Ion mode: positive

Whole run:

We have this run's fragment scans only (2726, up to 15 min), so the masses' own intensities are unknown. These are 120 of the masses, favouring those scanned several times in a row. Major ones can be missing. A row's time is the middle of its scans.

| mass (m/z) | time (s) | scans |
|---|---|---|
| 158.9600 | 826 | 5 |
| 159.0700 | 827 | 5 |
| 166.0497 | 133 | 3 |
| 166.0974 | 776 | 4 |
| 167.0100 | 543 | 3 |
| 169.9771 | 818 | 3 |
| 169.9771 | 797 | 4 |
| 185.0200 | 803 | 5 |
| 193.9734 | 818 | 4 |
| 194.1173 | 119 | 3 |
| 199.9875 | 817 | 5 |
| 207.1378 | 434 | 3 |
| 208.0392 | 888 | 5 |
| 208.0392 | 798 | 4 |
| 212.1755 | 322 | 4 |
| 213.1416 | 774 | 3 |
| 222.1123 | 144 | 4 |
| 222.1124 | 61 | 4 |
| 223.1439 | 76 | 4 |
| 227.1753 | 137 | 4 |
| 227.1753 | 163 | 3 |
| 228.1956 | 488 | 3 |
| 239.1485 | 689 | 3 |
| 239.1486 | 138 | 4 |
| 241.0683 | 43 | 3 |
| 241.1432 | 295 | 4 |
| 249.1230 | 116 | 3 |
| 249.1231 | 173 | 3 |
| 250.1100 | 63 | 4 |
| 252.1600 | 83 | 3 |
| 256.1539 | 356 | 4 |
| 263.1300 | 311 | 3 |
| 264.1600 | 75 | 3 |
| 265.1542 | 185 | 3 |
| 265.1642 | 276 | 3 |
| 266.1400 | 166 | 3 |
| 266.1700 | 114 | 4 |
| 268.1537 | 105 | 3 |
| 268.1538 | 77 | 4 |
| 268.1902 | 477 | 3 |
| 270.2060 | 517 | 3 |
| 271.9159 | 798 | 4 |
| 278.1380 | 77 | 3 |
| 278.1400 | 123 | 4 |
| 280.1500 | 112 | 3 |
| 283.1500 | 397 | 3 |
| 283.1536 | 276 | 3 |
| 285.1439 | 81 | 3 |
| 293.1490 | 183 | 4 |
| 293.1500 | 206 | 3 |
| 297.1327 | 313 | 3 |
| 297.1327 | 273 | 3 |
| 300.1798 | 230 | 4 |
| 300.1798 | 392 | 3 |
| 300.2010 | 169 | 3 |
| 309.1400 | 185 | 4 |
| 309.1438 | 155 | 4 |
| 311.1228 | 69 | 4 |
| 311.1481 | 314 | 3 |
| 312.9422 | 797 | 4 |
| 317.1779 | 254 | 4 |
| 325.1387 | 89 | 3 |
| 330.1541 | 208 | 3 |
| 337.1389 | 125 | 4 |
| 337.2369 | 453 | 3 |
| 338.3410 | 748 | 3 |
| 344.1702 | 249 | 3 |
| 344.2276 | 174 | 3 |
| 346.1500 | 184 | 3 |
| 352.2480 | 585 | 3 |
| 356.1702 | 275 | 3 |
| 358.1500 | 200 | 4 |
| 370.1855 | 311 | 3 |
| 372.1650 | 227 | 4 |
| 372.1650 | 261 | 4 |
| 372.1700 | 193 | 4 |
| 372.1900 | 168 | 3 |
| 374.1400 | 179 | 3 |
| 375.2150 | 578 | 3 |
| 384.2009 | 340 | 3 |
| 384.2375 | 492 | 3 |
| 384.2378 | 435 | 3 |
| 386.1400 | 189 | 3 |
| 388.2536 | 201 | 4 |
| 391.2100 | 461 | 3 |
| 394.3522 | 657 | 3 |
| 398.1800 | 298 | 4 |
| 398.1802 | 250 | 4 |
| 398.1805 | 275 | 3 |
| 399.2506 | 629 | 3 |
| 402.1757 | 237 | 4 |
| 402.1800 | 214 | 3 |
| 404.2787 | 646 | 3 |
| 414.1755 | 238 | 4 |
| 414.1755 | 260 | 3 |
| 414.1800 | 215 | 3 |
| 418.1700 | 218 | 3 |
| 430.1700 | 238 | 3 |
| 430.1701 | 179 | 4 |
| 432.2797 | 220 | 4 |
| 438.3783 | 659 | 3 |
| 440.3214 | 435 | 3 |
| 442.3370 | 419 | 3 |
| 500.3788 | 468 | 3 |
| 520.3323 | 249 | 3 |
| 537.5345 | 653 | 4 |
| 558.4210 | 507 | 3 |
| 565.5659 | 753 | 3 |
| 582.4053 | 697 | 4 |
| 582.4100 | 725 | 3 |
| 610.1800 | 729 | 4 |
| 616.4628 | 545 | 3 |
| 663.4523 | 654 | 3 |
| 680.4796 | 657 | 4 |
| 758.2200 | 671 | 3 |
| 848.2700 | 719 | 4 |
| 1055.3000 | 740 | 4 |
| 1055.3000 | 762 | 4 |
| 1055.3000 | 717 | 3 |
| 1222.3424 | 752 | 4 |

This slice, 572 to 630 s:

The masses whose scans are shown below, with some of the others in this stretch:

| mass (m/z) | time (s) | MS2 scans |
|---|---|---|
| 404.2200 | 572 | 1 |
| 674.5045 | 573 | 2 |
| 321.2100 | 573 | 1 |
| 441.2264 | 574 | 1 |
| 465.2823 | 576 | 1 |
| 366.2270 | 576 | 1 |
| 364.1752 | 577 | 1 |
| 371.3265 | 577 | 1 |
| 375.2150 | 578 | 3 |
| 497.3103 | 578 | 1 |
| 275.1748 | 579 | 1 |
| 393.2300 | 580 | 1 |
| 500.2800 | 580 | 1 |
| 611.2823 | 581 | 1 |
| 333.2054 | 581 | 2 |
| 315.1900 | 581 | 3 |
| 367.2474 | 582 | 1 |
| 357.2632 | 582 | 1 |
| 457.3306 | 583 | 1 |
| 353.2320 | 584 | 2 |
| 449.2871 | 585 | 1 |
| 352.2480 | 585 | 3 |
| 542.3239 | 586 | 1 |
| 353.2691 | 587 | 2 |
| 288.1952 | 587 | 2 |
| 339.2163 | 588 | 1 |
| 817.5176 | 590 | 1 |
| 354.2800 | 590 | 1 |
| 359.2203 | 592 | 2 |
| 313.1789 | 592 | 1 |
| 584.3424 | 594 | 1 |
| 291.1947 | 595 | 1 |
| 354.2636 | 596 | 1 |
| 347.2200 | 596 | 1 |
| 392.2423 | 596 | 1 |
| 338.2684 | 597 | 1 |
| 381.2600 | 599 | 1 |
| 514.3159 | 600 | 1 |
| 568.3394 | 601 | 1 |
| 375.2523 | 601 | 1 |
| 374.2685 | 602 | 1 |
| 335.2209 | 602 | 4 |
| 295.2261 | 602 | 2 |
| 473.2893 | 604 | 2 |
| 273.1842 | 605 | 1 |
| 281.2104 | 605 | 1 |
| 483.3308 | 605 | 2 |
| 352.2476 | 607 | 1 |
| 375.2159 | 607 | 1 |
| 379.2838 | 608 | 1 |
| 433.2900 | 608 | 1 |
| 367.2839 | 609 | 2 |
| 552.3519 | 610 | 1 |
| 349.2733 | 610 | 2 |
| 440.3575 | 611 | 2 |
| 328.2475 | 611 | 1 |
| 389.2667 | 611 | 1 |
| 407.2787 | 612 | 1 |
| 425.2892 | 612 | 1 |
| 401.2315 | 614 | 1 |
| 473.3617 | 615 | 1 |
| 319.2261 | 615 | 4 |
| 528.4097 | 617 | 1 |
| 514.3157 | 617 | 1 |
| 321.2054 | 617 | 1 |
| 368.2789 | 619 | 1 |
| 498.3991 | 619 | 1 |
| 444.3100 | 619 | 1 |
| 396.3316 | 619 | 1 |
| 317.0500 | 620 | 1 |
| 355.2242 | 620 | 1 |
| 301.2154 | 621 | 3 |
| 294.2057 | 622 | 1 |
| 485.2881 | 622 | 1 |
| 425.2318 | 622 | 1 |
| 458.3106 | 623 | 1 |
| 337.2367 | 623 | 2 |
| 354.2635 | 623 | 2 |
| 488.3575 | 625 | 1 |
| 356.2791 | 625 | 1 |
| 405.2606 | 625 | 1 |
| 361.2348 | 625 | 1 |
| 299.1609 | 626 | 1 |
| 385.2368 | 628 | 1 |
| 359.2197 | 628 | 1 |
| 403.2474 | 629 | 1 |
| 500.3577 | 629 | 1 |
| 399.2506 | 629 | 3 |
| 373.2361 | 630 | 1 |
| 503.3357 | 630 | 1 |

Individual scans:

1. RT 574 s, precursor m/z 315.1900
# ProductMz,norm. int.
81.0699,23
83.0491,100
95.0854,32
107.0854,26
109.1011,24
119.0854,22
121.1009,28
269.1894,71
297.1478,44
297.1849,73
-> Low-mass fragments fit 119.0854 C9H11+, 109.1011 C8H13+, 107.0854 C8H11+, 95.0854 C7H11+, 83.0491 C5H7O+, 81.0699 C6H9+. Formula: undetermined. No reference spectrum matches.

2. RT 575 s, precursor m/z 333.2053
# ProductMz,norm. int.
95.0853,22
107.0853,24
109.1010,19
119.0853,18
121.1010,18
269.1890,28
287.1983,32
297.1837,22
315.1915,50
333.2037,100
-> Composition C20H29O4+; not identified further. Estimated probability 1.00.
Annotated peaks:
333.2037 = C20H29O4+ precursor
297.1837 = C20H25O2+
269.1890 = C19H25O+
119.0853 = C9H11+
109.1010 = C8H13+
107.0853 = C8H11+
95.0853 = C7H11+

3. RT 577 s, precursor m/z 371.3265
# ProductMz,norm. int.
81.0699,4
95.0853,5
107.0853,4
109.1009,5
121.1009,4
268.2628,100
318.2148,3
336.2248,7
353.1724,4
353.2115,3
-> Composition C21H43N2O3+; not identified further. Estimated probability 1.00.
Annotated peaks:
268.2628 = C17H34NO+
109.1009 = C8H13+
95.0853 = C7H11+
81.0699 = C6H9+

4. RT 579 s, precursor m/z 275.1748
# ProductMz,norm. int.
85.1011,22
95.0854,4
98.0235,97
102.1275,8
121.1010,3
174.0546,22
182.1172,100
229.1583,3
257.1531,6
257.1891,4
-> Likely formula C16H22N2O2 ([M+H]+, ion C16H23N2O2+). Estimated probability 0.95. Likely class: Benzene and substituted derivatives.
Annotated peaks:
182.1172 = C10H16NO2+
174.0546 = C10H8NO2+
102.1275 = C6H16N+
98.0235 = C4H4NO2+
85.1011 = C6H13+

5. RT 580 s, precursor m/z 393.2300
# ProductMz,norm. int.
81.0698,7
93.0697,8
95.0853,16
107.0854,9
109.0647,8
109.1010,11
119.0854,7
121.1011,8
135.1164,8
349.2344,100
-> Low-mass fragments fit 135.1164 C10H15+, 119.0854 C9H11+, 109.1010 C8H13+, 109.0647 C7H9O+, 107.0854 C8H11+, 95.0853 C7H11+, 93.0697 C7H9+, 81.0698 C6H9+. Formula: undetermined. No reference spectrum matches.

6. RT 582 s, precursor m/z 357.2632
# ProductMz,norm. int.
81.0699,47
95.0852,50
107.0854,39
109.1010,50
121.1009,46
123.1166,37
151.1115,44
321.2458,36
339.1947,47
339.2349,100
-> Best ion formula, uncertain: C20H37O5+. Estimated probability 0.89.
Annotated peaks:
151.1115 = C10H15O+
123.1166 = C9H15+
109.1010 = C8H13+
107.0854 = C8H11+
95.0852 = C7H11+
81.0699 = C6H9+

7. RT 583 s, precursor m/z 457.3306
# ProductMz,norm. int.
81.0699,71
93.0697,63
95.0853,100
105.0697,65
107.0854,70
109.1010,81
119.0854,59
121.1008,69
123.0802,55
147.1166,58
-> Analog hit: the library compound | CC(C(O)C=CC(C)(C)O)C1CCC2(C)C3C(=O)C=C4C(CCC(O)C4(C)C)C3(C)CCC12C | [M+H]+ | delta -16.0313 | -CH4. So [M+H]+ of C29H44O4. Treat the relationship as a lead only.
Annotated peaks:
147.1166 = C11H15+
119.0854 = C9H11+
109.1010 = C8H13+
107.0854 = C8H11+
105.0697 = C8H9+
95.0853 = C7H11+
93.0697 = C7H9+
81.0699 = C6H9+

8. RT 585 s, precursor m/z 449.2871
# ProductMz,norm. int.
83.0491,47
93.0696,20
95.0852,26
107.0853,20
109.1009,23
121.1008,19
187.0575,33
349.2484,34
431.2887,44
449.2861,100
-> Low-mass fragments fit 109.1009 C8H13+, 107.0853 C8H11+, 95.0852 C7H11+, 93.0696 C7H9+, 83.0491 C5H7O+. Formula: undetermined. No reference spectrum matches.

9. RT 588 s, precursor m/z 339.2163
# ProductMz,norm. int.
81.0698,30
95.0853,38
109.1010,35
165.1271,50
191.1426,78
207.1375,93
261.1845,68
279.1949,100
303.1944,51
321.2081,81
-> Composition C19H31O5+; not identified further. Estimated probability 0.99.
Annotated peaks:
303.1944 = C19H27O3+
279.1949 = C17H27O3+
261.1845 = C17H25O2+
207.1375 = C13H19O2+
191.1426 = C13H19O+
165.1271 = C11H17O+
109.1010 = C8H13+
95.0853 = C7H11+
81.0698 = C6H9+

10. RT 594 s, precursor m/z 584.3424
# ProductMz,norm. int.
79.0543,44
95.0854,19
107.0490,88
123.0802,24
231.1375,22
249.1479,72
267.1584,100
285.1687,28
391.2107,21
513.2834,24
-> Likely formula C30H46O10 ([M+NH4]+, ion C30H50NO10+). Estimated probability 0.98.
Annotated peaks:
513.2834 = C30H41O7+
391.2107 = C22H31O6+
285.1687 = C15H25O5+
267.1584 = C15H23O4+
249.1479 = C15H21O3+
231.1375 = C15H19O2+
107.0490 = C7H7O+
95.0854 = C7H11+
79.0543 = C6H7+

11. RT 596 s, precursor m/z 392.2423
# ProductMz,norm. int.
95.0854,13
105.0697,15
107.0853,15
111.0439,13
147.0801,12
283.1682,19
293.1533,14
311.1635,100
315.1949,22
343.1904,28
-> Likely formula C22H30O5 ([M+NH4]+, ion C22H34NO5+). Estimated probability 1.00.
Annotated peaks:
343.1904 = C21H27O4+
315.1949 = C20H27O3+
311.1635 = C20H23O3+
293.1533 = C20H21O2+
283.1682 = C19H23O2+
147.0801 = C10H11O+
111.0439 = C6H7O2+
107.0853 = C8H11+
105.0697 = C8H9+
95.0854 = C7H11+

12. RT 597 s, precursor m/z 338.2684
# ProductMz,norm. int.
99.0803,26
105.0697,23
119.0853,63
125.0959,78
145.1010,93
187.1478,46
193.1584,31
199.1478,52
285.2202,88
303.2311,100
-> Likely formula C20H32O3 ([M+NH4]+, ion C20H36NO3+). Estimated probability 0.98.
Annotated peaks:
303.2311 = C20H31O2+
285.2202 = C20H29O+
193.1584 = C13H21O+
125.0959 = C8H13O+
119.0853 = C9H11+
105.0697 = C8H9+
99.0803 = C6H11O+

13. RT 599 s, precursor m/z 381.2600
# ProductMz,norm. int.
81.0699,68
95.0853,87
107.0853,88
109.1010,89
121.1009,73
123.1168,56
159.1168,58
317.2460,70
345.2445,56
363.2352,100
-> Low-mass fragments fit 123.1168 C9H15+, 109.1010 C8H13+, 107.0853 C8H11+, 95.0853 C7H11+, 81.0699 C6H9+. Formula: undetermined. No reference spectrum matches.

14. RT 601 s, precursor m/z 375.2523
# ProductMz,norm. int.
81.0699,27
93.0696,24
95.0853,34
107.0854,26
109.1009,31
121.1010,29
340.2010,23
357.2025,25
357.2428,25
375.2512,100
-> Best ion formula, uncertain: C23H35O4+. This ion alone may not settle the call. Estimated probability 0.60.
Annotated peaks:
375.2512 = C23H35O4+ precursor
357.2428 = C23H33O3+
109.1009 = C8H13+
107.0854 = C8H11+
95.0853 = C7H11+
93.0696 = C7H9+
81.0699 = C6H9+

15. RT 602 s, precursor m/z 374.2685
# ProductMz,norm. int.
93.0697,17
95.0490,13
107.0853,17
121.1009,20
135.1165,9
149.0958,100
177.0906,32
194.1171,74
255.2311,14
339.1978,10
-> Composition C23H36NO3+; not identified further. Estimated probability 0.99.
Annotated peaks:
255.2311 = C16H31O2+
194.1171 = C11H16NO2+
177.0906 = C11H13O2+
149.0958 = C10H13O+
135.1165 = C10H15+
107.0853 = C8H11+
95.0490 = C6H7O+
93.0697 = C7H9+

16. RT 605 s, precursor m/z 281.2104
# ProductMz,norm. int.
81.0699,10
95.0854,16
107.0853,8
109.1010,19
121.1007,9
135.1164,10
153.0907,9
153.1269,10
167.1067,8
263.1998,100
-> Composition C17H29O3+; not identified further. Estimated probability 1.00.
Annotated peaks:
263.1998 = C17H27O2+
167.1067 = C10H15O2+
153.1269 = C10H17O+
153.0907 = C9H13O2+
135.1164 = C10H15+
109.1010 = C8H13+
107.0853 = C8H11+
95.0854 = C7H11+
81.0699 = C6H9+

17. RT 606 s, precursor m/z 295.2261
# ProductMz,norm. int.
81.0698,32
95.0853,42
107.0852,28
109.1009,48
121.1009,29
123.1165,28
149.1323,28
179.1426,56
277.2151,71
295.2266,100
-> Composition C18H31O3+; not identified further. Estimated probability 0.99.
Annotated peaks:
295.2266 = C18H31O3+ precursor
277.2151 = C18H29O2+
179.1426 = C12H19O+
149.1323 = C11H17+
123.1165 = C9H15+
109.1009 = C8H13+
107.0852 = C8H11+
95.0853 = C7H11+
81.0698 = C6H9+

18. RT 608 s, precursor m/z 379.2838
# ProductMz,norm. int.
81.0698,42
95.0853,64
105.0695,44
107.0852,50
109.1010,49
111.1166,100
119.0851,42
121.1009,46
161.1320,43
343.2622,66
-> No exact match. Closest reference: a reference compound, CC1=C(CCC(C)CC(=O)O)C2(C)CCCC(C)(C)C2C(=O)C1 ([M+H]+ 321.2424), shifted by +58.0419 (+C3H6O). Formula C23H38O4, [M+H]+. Treat the relationship as a lead only.
Annotated peaks:
343.2622 = C23H35O2+
161.1320 = C12H17+
119.0851 = C9H11+
111.1166 = C8H15+
109.1010 = C8H13+
107.0852 = C8H11+
105.0695 = C8H9+
95.0853 = C7H11+
81.0698 = C6H9+

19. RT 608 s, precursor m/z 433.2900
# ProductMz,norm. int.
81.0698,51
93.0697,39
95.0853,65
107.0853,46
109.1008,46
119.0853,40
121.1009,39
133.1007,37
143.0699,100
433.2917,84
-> Level 4: C24H42NaO5+.
Annotated peaks:
433.2917 = C24H42NaO5+ precursor
143.0699 = C7H11O3+
119.0853 = C9H11+
109.1008 = C8H13+
107.0853 = C8H11+
95.0853 = C7H11+
93.0697 = C7H9+
81.0698 = C6H9+

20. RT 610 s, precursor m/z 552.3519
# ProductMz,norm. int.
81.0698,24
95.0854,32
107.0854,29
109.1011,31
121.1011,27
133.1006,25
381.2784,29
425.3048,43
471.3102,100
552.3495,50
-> Likely formula C30H46O8 ([M+NH4]+, ion C30H50NO8+). Estimated probability 0.94.
Annotated peaks:
552.3495 = C30H50NO8+ precursor
471.3102 = C29H43O5+
425.3048 = C28H41O3+
109.1011 = C8H13+
107.0854 = C8H11+
95.0854 = C7H11+
81.0698 = C6H9+

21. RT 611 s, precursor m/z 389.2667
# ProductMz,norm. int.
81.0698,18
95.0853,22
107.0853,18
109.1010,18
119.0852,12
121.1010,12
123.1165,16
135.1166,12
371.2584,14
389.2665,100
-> Best ion formula, uncertain: C24H37O4+. Estimated probability 0.80.
Annotated peaks:
389.2665 = C24H37O4+ precursor
371.2584 = C24H35O3+
135.1166 = C10H15+
123.1165 = C9H15+
119.0852 = C9H11+
109.1010 = C8H13+
107.0853 = C8H11+
95.0853 = C7H11+
81.0698 = C6H9+

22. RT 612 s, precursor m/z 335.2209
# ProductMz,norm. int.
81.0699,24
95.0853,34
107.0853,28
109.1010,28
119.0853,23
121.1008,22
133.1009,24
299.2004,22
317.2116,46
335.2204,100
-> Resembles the [M+H]+ spectrum of 6-Oxocativic acid (CC1=CC(=O)C2C(C)(C)CCCC2(C)C1CCC(C)CC(=O)O, m/z 321.2424); the precursor differs by +O -H2. That gives C20H30O4 ([M+H]+). The link is tentative.
Annotated peaks:
335.2204 = C20H31O4+ precursor
317.2116 = C20H29O3+
299.2004 = C20H27O2+
119.0853 = C9H11+
109.1010 = C8H13+
107.0853 = C8H11+
95.0853 = C7H11+
81.0699 = C6H9+

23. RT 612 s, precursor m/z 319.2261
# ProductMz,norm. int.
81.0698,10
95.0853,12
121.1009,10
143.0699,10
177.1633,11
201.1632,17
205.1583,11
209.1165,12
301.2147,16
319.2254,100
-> Composition C20H31O3+; not identified further. Estimated probability 1.00.
Annotated peaks:
319.2254 = C20H31O3+ precursor
301.2147 = C20H29O2+
209.1165 = C12H17O3+
205.1583 = C14H21O+
201.1632 = C15H21+
177.1633 = C13H21+
143.0699 = C7H11O3+
95.0853 = C7H11+
81.0698 = C6H9+
Candidates, with the chance of each:
CC1=CC(O)C2C(C)(C)CCCC2(C)C12CCC(C)(CC(=O)O)O2 as [M+H-H2O]+ (7%)
C=C1C=CC2C(C)(C)CCCC2(C)C12CCC(C)(CC(=O)O)O2 as [M+H]+ (4%)
not listed (89%)

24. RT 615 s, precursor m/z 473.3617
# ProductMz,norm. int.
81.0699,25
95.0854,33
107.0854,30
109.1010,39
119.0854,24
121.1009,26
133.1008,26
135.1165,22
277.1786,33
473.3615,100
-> Composition C30H49O4+; not identified further. Estimated probability 1.00.
Annotated peaks:
473.3615 = C30H49O4+ precursor
277.1786 = C17H25O3+
135.1165 = C10H15+
119.0854 = C9H11+
109.1010 = C8H13+
107.0854 = C8H11+
95.0854 = C7H11+
81.0699 = C6H9+

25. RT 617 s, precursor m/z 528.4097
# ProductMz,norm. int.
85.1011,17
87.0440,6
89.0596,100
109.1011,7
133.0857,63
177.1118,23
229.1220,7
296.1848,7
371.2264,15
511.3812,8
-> Likely formula C26H54O9 ([M+NH4]+, ion C26H58NO9+). Estimated probability 0.98. Likely class: Organooxygen compounds.
Annotated peaks:
371.2264 = C16H35O9+
229.1220 = C15H17O2+
177.1118 = C8H17O4+
109.1011 = C8H13+
89.0596 = C4H9O2+
87.0440 = C4H7O2+
85.1011 = C6H13+
Candidates for C26H54O9 [M+NH4]+, with the chance of each:
CCCCCCCCCCOCCOCCOCCOCCOCCOCCOCCOCCO (46%)
CC(C)CCCCCCCOCCOCCOCCOCCOCCOCCOCCOCCO (5%)
not listed (49%)

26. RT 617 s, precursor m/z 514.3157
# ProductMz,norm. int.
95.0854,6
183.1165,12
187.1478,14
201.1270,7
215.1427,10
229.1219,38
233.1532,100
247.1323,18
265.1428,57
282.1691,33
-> Composition C30H44NO6+; not identified further. Estimated probability 1.00. Likely class: Prenol lipids.
Annotated peaks:
282.1691 = C15H24NO4+
265.1428 = C15H21O4+
247.1323 = C15H19O3+
233.1532 = C15H21O2+
229.1219 = C15H17O2+
215.1427 = C15H19O+
201.1270 = C14H17O+
187.1478 = C14H19+
183.1165 = C14H15+
95.0854 = C7H11+

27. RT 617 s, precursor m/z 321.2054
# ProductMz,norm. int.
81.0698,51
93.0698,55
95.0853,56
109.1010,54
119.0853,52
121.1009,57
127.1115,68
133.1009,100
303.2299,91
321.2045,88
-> Composition C19H29O4+; not identified further. Estimated probability 0.99.
Annotated peaks:
321.2045 = C19H29O4+ precursor
127.1115 = C8H15O+
119.0853 = C9H11+
109.1010 = C8H13+
95.0853 = C7H11+
93.0698 = C7H9+
81.0698 = C6H9+

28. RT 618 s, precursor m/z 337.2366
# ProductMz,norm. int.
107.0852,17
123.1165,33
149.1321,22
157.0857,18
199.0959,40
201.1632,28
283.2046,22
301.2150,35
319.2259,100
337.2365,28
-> Composition C20H33O4+; not identified further. Estimated probability 1.00.
Annotated peaks:
337.2365 = C20H33O4+ precursor
319.2259 = C20H31O3+
301.2150 = C20H29O2+
283.2046 = C20H27O+
201.1632 = C15H21+
199.0959 = C10H15O4+
157.0857 = C8H13O3+
149.1321 = C11H17+
123.1165 = C9H15+
107.0852 = C8H11+

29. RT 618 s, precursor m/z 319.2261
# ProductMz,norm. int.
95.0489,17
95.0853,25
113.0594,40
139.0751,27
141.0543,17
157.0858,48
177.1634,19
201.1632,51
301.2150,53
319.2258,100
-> Composition C20H31O3+; not identified further. Estimated probability 1.00.
Annotated peaks:
319.2258 = C20H31O3+ precursor
301.2150 = C20H29O2+
201.1632 = C15H21+
177.1634 = C13H21+
157.0858 = C8H13O3+
141.0543 = C7H9O3+
139.0751 = C8H11O2+
113.0594 = C6H9O2+
95.0853 = C7H11+
95.0489 = C6H7O+

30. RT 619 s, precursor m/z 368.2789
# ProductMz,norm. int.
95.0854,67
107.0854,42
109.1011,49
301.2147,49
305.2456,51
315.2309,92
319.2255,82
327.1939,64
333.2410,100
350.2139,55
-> Likely formula C21H34O4 ([M+NH4]+, ion C21H38NO4+). Estimated probability 0.97.
Annotated peaks:
333.2410 = C21H33O3+
319.2255 = C20H31O3+
315.2309 = C21H31O2+
301.2147 = C20H29O2+
109.1011 = C8H13+
107.0854 = C8H11+
95.0854 = C7H11+

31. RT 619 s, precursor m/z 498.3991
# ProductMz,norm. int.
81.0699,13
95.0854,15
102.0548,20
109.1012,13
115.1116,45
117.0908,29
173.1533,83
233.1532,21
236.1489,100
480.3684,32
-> Composition C25H56NO8+; not identified further. Estimated probability 0.96. Likely class: Organooxygen compounds.
Annotated peaks:
236.1489 = C10H22NO5+
233.1532 = C15H21O2+
173.1533 = C10H21O2+
117.0908 = C6H13O2+
115.1116 = C7H15O+
109.1012 = C8H13+
95.0854 = C7H11+
81.0699 = C6H9+

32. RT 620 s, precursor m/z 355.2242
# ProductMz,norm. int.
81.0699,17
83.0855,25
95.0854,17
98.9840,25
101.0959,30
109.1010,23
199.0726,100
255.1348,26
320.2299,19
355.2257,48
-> Likely formula C16H35O6P ([M+H]+, ion C16H36O6P+). Estimated probability 0.94.
Annotated peaks:
355.2257 = C16H36O6P+ precursor
255.1348 = C10H24O5P+
199.0726 = C6H16O5P+
109.1010 = C8H13+
101.0959 = C6H13O+
98.9840 = H4O4P+
95.0854 = C7H11+
83.0855 = C6H11+
81.0699 = C6H9+
Candidates for C16H35O6P [M+H]+, with the chance of each:
CCCCOCCOP(=O)(OCCCC)OCCOCCCC (in silico) (22%)
not listed (78%)

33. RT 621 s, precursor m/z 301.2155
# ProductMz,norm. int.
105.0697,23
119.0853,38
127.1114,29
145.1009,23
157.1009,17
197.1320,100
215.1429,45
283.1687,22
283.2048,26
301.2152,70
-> Best ion formula, uncertain: C20H29O2+. Estimated probability 0.82.
Annotated peaks:
301.2152 = C20H29O2+ precursor
283.2048 = C20H27O+
215.1429 = C15H19O+
197.1320 = C15H17+
157.1009 = C12H13+
127.1114 = C8H15O+
119.0853 = C9H11+
105.0697 = C8H9+

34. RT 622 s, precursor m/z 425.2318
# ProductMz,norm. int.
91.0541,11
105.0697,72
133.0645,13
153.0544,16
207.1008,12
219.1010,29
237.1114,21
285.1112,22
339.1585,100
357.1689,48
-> Composition C26H33O5+; not identified further. Estimated probability 0.99.
Annotated peaks:
357.1689 = C21H25O5+
339.1585 = C21H23O4+
285.1112 = C17H17O4+
237.1114 = C13H17O4+
219.1010 = C13H15O3+
207.1008 = C12H15O3+
153.0544 = C8H9O3+
133.0645 = C9H9O+
105.0697 = C8H9+
91.0541 = C7H7+

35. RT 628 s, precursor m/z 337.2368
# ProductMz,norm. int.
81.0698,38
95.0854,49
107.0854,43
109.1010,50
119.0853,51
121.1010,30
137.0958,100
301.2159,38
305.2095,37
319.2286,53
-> Likely formula C20H32O4 ([M+H]+, ion C20H33O4+). Estimated probability 0.92.
Annotated peaks:
305.2095 = C19H29O3+
301.2159 = C20H29O2+
137.0958 = C9H13O+
119.0853 = C9H11+
109.1010 = C8H13+
107.0854 = C8H11+
95.0854 = C7H11+
81.0698 = C6H9+
Candidates for C20H32O4 [M+H]+, with the chance of each:
CC1(C(=O)O)CCCC2(C)C3CCC4CC3(CCC12)CC4(O)CO (6%)
C=C1CCC2C(C)(C(=O)O)CCCC2(C)C1CCC(=CCO)CO (4%)
not listed (90%)

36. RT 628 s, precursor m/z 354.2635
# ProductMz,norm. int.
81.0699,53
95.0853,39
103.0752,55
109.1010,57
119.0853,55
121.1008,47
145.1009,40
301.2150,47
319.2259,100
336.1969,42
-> Comes out with scan 35, and the two masses fit one molecule, C20H32O4, as [M+H]+ there and [M+NH4]+ here. That would make the ion C20H36NO4+.
Annotated peaks:
319.2259 = C20H31O3+
301.2150 = C20H29O2+
119.0853 = C9H11+
109.1010 = C8H13+
103.0752 = C5H11O2+
95.0853 = C7H11+
81.0699 = C6H9+

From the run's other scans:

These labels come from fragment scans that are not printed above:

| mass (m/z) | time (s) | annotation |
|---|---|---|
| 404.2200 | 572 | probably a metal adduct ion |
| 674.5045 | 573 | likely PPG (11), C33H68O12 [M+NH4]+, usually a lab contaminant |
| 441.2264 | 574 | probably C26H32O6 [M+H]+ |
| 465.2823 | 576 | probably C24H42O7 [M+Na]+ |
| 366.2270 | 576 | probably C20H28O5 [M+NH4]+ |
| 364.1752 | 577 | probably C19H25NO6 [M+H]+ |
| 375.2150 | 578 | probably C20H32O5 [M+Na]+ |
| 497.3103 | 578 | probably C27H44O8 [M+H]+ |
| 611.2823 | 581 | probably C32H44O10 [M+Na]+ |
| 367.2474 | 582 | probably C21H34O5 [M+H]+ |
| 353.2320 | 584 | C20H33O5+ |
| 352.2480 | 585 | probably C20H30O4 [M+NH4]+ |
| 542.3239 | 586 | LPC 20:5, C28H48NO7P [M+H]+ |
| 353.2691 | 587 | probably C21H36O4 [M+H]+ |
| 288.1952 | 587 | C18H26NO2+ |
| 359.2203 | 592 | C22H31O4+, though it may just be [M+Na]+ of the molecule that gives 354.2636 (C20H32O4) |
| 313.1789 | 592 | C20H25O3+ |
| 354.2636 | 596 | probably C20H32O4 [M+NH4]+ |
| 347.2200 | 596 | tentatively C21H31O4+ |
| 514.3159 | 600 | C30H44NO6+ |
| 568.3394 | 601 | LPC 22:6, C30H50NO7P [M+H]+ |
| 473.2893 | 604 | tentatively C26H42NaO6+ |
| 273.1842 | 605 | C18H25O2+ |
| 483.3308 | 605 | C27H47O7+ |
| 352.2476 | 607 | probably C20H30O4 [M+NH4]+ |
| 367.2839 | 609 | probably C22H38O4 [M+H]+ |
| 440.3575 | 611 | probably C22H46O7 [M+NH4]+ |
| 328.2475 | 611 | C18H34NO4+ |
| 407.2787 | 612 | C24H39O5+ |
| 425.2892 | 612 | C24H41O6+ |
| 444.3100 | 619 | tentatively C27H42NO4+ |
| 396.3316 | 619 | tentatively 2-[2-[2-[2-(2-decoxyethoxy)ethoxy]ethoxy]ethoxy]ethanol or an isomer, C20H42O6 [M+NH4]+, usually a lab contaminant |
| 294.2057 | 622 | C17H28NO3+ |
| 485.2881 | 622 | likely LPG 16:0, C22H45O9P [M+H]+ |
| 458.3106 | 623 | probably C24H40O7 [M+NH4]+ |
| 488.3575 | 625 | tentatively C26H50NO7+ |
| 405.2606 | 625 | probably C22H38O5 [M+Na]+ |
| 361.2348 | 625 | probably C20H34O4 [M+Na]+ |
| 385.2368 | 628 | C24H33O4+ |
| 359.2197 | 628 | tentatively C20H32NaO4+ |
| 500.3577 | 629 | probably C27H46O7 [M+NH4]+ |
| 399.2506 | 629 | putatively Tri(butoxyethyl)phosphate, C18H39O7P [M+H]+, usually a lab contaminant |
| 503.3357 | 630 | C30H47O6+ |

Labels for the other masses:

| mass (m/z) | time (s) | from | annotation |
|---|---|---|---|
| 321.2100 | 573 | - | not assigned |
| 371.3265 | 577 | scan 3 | C21H43N2O3+ |
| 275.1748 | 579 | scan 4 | probably C16H22N2O2 [M+H]+ |
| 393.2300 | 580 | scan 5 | not assigned |
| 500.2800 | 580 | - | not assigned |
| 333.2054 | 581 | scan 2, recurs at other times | C20H29O4+ (perhaps background, or a peak's tail) |
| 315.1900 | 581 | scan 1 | not assigned |
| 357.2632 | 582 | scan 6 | tentatively C20H37O5+ |
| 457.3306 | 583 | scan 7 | probably C29H44O4 [M+H]+ |
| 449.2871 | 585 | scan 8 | not assigned |
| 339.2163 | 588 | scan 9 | C19H31O5+ |
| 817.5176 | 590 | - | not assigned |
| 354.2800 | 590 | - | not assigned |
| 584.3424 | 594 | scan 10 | probably C30H46O10 [M+NH4]+ |
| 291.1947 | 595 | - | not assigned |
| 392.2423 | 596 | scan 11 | probably C22H30O5 [M+NH4]+ |
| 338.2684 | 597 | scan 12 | probably C20H32O3 [M+NH4]+ |
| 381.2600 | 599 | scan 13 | not assigned |
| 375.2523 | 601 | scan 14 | tentatively C23H35O4+ |
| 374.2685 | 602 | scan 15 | C23H36NO3+ |
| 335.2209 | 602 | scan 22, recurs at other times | probably C20H30O4 [M+H]+ (perhaps background, or a peak's tail) |
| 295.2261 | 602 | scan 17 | C18H31O3+ |
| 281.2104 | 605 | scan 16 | C17H29O3+ |
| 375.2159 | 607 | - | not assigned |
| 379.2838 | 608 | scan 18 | probably C23H38O4 [M+H]+ |
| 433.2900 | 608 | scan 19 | C24H42NaO5+ |
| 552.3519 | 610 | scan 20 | probably C30H46O8 [M+NH4]+ |
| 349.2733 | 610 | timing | probably [M+H-H2O]+ of the molecule that gives 367.2839 (C22H38O4) |
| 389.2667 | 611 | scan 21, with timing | tentatively C24H37O4+, though it may just be [M+Na]+ of the molecule that gives 367.2839 (C22H38O4) |
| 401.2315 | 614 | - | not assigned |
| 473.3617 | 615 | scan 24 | C30H49O4+ |
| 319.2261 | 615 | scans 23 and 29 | C20H31O3+ |
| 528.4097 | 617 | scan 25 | probably C26H54O9 [M+NH4]+ |
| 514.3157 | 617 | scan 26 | C30H44NO6+ |
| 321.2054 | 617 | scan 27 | C19H29O4+ |
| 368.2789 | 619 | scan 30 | probably C21H34O4 [M+NH4]+ |
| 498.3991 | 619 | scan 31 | C25H56NO8+ |
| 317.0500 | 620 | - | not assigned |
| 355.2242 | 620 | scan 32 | probably C16H35O6P [M+H]+ |
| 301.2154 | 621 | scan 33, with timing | probably [M+H-2H2O]+ of the molecule that gives 337.2367 (C20H32O4) |
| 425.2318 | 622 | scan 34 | C26H33O5+ |
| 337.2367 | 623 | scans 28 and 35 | probably C20H32O4 [M+H]+ |
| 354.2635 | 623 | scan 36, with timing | probably [M+NH4]+ of the molecule that gives 337.2367 (C20H32O4) |
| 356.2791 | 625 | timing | probably [M+NH4]+ of the molecule that gives 361.2348 (C20H34O4) |
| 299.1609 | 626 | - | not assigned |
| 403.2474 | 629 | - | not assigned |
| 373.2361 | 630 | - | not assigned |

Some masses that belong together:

- At 609 s, 2 masses probably come from one molecule, C22H38O4: 367.2839 [M+H]+ and 349.2733 [M+H-H2O]+.
- At 623 s, 3 masses probably come from one molecule, C20H32O4: 337.2367 [M+H]+, 354.2635 [M+NH4]+ and 301.2154 [M+H-2H2O]+.
- At 625 s, 2 masses probably come from one molecule, C20H34O4: 361.2348 [M+Na]+ and 356.2791 [M+NH4]+.